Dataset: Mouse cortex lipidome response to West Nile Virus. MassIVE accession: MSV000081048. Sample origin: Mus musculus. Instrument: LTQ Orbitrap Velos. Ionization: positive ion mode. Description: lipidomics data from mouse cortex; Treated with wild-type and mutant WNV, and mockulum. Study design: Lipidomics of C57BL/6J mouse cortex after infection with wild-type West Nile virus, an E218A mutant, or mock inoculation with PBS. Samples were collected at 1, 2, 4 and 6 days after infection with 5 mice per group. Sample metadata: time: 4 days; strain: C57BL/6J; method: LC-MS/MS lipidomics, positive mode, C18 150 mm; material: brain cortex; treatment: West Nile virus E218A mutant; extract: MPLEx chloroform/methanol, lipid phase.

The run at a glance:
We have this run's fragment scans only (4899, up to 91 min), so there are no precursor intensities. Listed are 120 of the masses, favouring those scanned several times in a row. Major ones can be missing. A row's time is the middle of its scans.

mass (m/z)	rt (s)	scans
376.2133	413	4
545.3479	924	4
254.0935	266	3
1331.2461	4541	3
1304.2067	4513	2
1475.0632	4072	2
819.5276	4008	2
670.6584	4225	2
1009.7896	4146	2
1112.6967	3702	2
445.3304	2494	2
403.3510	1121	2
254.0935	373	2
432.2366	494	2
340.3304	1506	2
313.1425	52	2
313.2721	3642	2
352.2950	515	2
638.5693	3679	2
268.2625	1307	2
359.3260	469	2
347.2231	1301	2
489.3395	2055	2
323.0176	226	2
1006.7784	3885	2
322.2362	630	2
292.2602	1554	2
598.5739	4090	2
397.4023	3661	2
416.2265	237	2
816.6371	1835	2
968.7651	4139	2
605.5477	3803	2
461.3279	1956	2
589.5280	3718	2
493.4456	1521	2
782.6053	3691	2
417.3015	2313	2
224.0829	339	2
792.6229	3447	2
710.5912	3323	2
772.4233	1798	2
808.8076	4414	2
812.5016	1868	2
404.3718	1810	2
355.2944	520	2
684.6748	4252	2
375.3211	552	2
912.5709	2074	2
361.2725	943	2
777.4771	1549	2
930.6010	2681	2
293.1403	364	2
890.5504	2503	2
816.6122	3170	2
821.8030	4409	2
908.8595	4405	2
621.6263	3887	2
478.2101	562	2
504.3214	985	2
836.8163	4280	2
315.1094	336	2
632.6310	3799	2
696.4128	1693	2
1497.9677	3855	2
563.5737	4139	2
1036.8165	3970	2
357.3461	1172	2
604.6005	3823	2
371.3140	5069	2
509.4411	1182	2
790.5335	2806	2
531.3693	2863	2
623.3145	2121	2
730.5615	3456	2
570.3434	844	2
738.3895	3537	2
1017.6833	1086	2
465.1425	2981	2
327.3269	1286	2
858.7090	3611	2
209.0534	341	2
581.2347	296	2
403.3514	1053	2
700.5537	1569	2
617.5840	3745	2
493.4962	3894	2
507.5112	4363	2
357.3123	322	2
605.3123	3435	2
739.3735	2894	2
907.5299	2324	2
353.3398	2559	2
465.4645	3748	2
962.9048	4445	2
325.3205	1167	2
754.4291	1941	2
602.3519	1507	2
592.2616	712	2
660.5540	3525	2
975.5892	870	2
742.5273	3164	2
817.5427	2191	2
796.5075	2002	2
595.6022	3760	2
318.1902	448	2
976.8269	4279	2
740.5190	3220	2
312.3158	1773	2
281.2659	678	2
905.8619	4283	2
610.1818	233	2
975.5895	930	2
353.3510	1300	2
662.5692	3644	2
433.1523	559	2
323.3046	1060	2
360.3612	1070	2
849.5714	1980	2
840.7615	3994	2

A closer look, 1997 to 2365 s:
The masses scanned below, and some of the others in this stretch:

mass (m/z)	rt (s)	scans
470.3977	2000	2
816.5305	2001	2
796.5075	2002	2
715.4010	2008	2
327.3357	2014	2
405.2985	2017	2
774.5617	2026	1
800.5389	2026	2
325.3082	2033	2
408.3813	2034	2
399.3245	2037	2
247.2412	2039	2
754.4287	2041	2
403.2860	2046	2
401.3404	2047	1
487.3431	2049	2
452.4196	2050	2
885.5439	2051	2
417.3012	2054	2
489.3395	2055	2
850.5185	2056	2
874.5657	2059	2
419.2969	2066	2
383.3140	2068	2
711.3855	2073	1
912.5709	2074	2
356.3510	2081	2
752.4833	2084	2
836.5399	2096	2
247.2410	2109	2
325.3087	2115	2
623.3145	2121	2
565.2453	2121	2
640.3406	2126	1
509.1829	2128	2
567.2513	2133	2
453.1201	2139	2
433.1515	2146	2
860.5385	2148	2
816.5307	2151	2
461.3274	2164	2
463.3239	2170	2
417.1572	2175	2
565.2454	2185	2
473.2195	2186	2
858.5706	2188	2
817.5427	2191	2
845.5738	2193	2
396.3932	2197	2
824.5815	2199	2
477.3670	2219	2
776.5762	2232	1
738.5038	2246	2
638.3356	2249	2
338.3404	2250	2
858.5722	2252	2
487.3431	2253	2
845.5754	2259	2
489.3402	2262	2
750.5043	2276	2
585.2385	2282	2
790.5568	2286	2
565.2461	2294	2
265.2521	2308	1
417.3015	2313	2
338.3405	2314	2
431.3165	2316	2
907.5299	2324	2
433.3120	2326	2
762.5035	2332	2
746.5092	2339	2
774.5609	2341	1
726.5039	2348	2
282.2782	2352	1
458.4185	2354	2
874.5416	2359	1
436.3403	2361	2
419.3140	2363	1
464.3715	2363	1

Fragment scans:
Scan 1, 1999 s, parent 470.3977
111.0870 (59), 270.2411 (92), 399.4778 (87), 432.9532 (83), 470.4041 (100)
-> Tentative composition C31H52NO2+.

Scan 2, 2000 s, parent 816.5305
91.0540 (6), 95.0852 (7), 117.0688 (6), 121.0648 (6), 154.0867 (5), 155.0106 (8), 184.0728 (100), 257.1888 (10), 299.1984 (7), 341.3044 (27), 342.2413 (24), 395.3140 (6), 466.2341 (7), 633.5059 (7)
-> Fragments with one fitting formula: 121.0648 C8H9O+, 95.0852 C7H11+, 91.0540 C7H7+.

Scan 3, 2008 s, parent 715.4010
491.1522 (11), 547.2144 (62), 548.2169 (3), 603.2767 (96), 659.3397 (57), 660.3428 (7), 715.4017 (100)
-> Mass differences fit C4H8 to 659.3397. Candidate ion formulas, none certain: C40H59O11+ 0.28; C38H60NaO11+ 0.09.

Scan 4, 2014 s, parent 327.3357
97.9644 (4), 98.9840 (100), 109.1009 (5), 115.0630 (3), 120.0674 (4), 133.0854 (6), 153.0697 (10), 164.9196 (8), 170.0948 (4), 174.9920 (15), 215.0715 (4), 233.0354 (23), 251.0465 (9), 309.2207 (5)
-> Fragments with one fitting formula: 109.1009 C8H13+.

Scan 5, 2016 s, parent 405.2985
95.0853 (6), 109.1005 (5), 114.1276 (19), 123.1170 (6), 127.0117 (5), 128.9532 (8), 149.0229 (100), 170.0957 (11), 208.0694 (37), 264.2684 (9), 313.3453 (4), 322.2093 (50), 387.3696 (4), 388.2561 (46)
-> Tentative composition C25H41O4+.

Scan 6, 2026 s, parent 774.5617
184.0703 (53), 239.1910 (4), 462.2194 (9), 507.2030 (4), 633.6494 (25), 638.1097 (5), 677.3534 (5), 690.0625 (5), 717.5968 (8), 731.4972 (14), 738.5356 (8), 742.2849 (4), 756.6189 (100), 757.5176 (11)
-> Tentative composition C42H81NO9P+. Much of the strong signal is not assigned to this ion.

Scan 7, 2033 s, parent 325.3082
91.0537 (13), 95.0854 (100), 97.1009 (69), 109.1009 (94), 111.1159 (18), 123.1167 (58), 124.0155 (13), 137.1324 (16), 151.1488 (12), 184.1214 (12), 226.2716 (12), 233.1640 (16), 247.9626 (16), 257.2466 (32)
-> Tentative composition C21H41O2+.
Peak assignments:
  257.2466: C16H33O2+
  151.1488: C11H19+
  137.1324: C10H17+
  123.1167: C9H15+
  111.1159: C8H15+
  109.1009: C8H13+
  97.1009: C7H13+
  95.0854: C7H11+
  91.0537: C7H7+

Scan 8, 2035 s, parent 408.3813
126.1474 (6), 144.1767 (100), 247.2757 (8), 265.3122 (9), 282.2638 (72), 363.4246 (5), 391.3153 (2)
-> Ion formula C26H50NO2+; adduct and structure open. This scan alone may not settle the call. Much of the strong signal is not assigned to this ion.

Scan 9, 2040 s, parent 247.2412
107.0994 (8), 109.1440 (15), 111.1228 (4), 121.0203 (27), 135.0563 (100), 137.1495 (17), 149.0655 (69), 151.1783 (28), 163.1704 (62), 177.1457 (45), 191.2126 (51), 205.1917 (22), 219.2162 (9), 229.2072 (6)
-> Ion formula C18H31+; adduct and structure open. This scan alone may not settle the call. Much of the strong signal is not assigned to this ion.

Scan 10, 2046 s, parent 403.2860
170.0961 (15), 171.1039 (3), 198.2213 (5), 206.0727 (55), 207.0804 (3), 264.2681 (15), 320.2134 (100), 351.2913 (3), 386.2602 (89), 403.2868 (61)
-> Mass differences fit NH3 to 386.2602. Candidate ion formulas, none certain: C25H40ClN2+ 0.55. The first would be C25H39ClN2 as [M+H]+. Under C25H40ClN2+: fragment formulas: 386.2602 C25H37ClN+, 320.2134 C20H31ClN+, 264.2681 C18H34N+, 206.0727 C12H13ClN+, 198.2213 C13H28N+, 170.0961 C12H12N+.

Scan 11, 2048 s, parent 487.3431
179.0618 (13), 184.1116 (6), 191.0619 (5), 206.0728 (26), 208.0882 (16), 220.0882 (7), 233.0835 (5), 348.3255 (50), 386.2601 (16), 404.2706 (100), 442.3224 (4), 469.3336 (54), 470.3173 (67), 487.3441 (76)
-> Mass differences fit NH3 to 470.3173, H2O to 469.3336. Candidate ion formulas, none certain: C30H48ClN2O+ 0.55. The first would be C30H47ClN2O as [M+H]+. Under C30H48ClN2O+: assigned ions: 470.3173 C30H45ClNO+, 469.3336 C30H46ClN2+, 442.3224 C29H45ClN+, 404.2706 C25H39ClNO+, 386.2601 C25H37ClN+, 348.3255 C23H42NO+, 233.0835 C13H14ClN2+, 220.0882 C13H15ClN+, 208.0882 C12H15ClN+, 206.0728 C12H13ClN+, 191.0619 C12H12Cl+, 184.1116 C13H14N+, 179.0618 C11H12Cl+.

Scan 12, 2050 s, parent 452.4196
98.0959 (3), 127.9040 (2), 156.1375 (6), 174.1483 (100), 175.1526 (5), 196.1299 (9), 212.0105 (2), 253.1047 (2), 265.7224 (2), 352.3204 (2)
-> Candidate ion formulas, none certain: C27H54N3O2+ 0.29.

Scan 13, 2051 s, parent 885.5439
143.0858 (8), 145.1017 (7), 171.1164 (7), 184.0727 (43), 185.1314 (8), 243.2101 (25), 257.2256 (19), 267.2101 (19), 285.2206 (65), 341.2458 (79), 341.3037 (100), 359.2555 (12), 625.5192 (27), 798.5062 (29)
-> Fragments with one fitting formula: 171.1164 C13H15+, 143.0858 C11H11+.

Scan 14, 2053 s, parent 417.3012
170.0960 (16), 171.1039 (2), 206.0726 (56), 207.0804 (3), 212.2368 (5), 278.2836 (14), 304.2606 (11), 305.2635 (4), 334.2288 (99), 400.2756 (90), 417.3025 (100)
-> Mass differences fit NH3 to 400.2756. Fragments with one fitting formula: 170.0960 C12H12N+. Candidate ion formulas, none certain: C26H42ClN2+ 0.35.

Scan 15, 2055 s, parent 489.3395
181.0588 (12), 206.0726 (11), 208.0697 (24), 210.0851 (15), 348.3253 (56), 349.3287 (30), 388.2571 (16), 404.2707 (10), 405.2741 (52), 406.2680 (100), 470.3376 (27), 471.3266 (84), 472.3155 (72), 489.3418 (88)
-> Mass differences fit NH3 to 472.3155.

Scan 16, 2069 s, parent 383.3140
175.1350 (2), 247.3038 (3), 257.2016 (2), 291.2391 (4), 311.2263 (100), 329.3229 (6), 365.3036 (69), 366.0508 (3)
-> Ion formula C23H43O4+; adduct and structure open. This scan alone may not settle the call.

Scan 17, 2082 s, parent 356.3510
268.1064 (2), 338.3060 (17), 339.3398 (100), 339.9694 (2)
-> Ion formula C22H46NO2+; adduct and structure open. Much of the strong signal is not assigned to this ion.

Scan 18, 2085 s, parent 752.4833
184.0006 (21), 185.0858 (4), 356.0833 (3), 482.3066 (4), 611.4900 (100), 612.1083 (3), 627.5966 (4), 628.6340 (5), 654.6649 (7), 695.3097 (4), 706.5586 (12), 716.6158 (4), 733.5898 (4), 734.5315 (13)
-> Probably PE 36:6;O, C41H70NO9P, as [M+H]+. This scan alone may not settle the call.
Peak assignments:
  611.4900: C39H65NO4+•
  184.0006: C3H7NO6P+

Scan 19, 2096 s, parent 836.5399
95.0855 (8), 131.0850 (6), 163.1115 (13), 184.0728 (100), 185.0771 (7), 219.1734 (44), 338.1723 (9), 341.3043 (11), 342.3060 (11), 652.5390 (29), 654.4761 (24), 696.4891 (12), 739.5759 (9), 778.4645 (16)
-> Probably PS 40:6, C46H78NO10P, as [M+H]+.
Peak assignments:
  778.4645: C42H69NO10P+
  696.4891: C43H69O5P+•
  341.3043: C21H41O3+
  338.1723: C14H29NO6P+
  219.1734: C15H23O+
  184.0728: C5H15NO4P+
  163.1115: C11H15O+
  131.0850: C10H11+
  95.0855: C7H11+

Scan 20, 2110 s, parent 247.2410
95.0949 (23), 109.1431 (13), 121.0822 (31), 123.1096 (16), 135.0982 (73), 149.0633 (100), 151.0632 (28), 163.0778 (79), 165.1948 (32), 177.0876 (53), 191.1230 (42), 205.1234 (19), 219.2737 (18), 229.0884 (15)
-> Ion formula C18H31+; adduct and structure open. This scan alone may not settle the call. Much of the strong signal is not assigned to this ion.

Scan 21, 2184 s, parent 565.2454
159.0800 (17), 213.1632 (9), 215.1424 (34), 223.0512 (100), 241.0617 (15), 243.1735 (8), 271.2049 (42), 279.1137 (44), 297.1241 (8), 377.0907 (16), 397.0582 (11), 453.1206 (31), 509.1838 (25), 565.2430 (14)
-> Tentative composition C29H43O7P2+.
Peak assignments:
  565.2430: C29H43O7P2+ (precursor)
  509.1838: C25H35O7P2+
  453.1206: C21H27O7P2+
  397.0582: C17H19O7P2+
  377.0907: C15H23O7P2+
  297.1241: C15H22O4P+
  279.1137: C15H20O3P+
  271.2049: C19H27O+
  243.1735: C17H23O+
  241.0617: C11H14O4P+
  223.0512: C11H12O3P+
  215.1424: C15H19O+
  213.1632: C16H21+
  159.0800: C11H11O+

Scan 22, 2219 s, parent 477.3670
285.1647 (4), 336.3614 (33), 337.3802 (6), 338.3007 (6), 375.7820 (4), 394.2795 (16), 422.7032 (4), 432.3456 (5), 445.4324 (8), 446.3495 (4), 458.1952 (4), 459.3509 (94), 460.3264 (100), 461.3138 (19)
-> Tentative composition C28H49N2O4+.

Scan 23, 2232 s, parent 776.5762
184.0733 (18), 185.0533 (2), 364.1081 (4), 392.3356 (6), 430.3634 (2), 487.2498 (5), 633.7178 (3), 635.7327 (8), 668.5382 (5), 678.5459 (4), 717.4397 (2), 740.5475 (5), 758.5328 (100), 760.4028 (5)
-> Tentative composition C42H83NO9P+. Much of the strong signal is not assigned to this ion.

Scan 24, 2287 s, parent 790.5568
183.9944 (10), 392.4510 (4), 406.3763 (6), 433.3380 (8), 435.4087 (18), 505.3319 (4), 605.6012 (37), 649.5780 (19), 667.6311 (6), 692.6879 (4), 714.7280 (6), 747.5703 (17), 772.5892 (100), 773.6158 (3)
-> Tentative composition C42H81NO10P+. This scan alone may not settle the call. Much of the strong signal is not assigned to this ion.

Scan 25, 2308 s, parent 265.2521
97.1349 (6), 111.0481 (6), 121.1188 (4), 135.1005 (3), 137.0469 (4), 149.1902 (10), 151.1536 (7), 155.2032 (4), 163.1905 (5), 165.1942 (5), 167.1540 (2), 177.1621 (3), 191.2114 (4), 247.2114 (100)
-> Tentative composition C18H33O+. This scan alone may not settle the call. Much of the strong signal is not assigned to this ion.

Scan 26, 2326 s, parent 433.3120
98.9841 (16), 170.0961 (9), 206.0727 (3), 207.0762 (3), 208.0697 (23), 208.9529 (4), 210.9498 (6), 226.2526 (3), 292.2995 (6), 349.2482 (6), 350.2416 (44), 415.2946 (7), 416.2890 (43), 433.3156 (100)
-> Fragments with one fitting formula: 170.0961 C12H12N+. Candidate ion formulas, none certain: C22H42N4NaO3+ 0.22.

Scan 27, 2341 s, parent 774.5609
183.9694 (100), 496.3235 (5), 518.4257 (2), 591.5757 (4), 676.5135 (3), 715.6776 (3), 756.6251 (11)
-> Tentative composition C42H81NO9P+. Much of the strong signal is not assigned to this ion.

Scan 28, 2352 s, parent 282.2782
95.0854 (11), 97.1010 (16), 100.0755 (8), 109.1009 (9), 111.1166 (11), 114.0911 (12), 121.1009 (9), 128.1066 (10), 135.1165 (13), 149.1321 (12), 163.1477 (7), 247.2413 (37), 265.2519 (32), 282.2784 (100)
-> Tentatively the lipid FA 18:1 amide (C18H35NO, [M+H]+).
Peak assignments:
  282.2784: C18H36NO+ (precursor)
  265.2519: C18H33O+
  247.2413: C18H31+
  149.1321: C11H17+
  135.1165: C10H15+
  128.1066: C7H14NO+
  121.1009: C9H13+
  114.0911: C6H12NO+
  111.1166: C8H15+
  109.1009: C8H13+
  100.0755: C5H10NO+
  97.1010: C7H13+
  95.0854: C7H11+

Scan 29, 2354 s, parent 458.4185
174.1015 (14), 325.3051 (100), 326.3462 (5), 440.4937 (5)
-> Tentative composition C27H56NO4+. This scan alone may not settle the call. Much of the strong signal is not assigned to this ion.

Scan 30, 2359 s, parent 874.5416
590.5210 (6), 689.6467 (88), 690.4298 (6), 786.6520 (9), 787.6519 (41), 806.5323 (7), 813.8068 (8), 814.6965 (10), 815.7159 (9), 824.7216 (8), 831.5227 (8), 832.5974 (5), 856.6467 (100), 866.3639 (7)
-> Ion formula C45H81NO13P+; adduct and structure open. Another ion of the same compound would help confirm this. Much of the strong signal is not assigned to this ion.

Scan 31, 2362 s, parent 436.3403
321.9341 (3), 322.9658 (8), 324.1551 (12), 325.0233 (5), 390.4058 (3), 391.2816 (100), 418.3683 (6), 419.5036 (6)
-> Tentative composition C26H46NO4+.

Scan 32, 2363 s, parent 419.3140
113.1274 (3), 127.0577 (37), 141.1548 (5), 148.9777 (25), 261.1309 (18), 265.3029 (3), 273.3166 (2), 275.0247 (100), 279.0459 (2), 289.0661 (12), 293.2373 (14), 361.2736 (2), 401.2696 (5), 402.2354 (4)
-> Ion formula C26H43O4+; adduct and structure open. This scan alone may not settle the call. Much of the strong signal is not assigned to this ion.

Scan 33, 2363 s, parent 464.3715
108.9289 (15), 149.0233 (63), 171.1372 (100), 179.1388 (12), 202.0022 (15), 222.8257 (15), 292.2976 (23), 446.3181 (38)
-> Ion formula C28H50NO4+; adduct and structure open. Class: Benzene and substituted derivatives. This scan alone may not settle the call.
Peak assignments:
  171.1372: C10H19O2+
  149.0233: C8H5O3+

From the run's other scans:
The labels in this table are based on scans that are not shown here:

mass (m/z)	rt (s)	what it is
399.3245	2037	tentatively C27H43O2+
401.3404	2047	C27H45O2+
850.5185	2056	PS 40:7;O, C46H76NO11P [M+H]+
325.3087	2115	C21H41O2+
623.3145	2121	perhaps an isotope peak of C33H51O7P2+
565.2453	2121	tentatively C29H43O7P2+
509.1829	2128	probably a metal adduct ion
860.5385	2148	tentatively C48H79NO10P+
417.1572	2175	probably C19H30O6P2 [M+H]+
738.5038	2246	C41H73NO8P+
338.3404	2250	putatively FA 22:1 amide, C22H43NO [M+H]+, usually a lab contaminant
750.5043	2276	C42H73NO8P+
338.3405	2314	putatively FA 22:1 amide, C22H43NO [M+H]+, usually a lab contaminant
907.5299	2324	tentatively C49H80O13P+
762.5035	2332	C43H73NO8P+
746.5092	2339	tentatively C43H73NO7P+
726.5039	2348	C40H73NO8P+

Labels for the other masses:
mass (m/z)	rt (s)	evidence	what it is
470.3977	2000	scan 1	tentatively C31H52NO2+
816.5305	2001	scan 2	unknown
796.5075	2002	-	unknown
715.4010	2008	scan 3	unknown
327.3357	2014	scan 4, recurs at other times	unknown (perhaps background, or a peak's tail)
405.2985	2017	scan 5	tentatively C25H41O4+
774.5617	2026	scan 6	tentatively C42H81NO9P+ (the spectrum may be mixed)
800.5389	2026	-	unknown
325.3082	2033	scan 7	tentatively C21H41O2+
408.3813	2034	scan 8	probably C26H50NO2+ (the spectrum may be mixed)
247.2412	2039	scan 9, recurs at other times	probably C18H31+ (the spectrum may be mixed) (perhaps background, or a peak's tail)
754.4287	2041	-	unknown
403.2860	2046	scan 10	unknown
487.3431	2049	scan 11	unknown
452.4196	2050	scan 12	unknown
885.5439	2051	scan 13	unknown
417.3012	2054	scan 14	unknown
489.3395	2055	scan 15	unknown
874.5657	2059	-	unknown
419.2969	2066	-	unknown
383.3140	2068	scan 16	probably C23H43O4+
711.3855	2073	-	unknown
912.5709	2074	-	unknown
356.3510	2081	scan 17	probably C22H46NO2+ (the spectrum may be mixed)
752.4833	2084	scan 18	likely PE 36:6;O, C41H70NO9P [M+H]+
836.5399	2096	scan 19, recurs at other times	likely PS 40:6, C46H78NO10P [M+H]+ (perhaps background, or a peak's tail)
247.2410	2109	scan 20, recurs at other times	probably C18H31+ (the spectrum may be mixed) (perhaps background, or a peak's tail)
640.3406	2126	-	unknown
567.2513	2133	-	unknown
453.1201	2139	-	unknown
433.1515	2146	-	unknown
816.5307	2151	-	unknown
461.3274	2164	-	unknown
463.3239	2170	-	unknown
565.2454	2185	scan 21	tentatively C29H43O7P2+
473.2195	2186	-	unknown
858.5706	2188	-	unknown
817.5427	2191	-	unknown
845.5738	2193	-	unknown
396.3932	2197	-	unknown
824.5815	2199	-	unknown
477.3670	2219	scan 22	tentatively C28H49N2O4+
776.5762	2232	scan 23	tentatively C42H83NO9P+ (the spectrum may be mixed)
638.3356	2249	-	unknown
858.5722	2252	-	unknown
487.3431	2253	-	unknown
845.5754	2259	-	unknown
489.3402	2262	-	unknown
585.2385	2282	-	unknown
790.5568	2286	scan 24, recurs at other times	tentatively C42H81NO10P+ (the spectrum may be mixed) (perhaps background, or a peak's tail)
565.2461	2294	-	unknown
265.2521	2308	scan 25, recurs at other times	tentatively C18H33O+ (the spectrum may be mixed) (perhaps background, or a peak's tail)
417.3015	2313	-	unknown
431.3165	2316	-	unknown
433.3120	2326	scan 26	unknown
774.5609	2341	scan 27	tentatively C42H81NO9P+ (the spectrum may be mixed)
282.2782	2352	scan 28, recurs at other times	tentatively FA 18:1 amide, C18H35NO [M+H]+, usually a lab contaminant (perhaps background, or a peak's tail)
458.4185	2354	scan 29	tentatively C27H56NO4+ (the spectrum may be mixed)
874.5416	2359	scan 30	probably C45H81NO13P+ (the spectrum may be mixed)
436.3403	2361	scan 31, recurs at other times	tentatively C26H46NO4+ (perhaps background, or a peak's tail)
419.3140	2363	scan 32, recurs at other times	probably C26H43O4+ (the spectrum may be mixed) (perhaps background, or a peak's tail)
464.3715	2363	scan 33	probably C28H50NO4+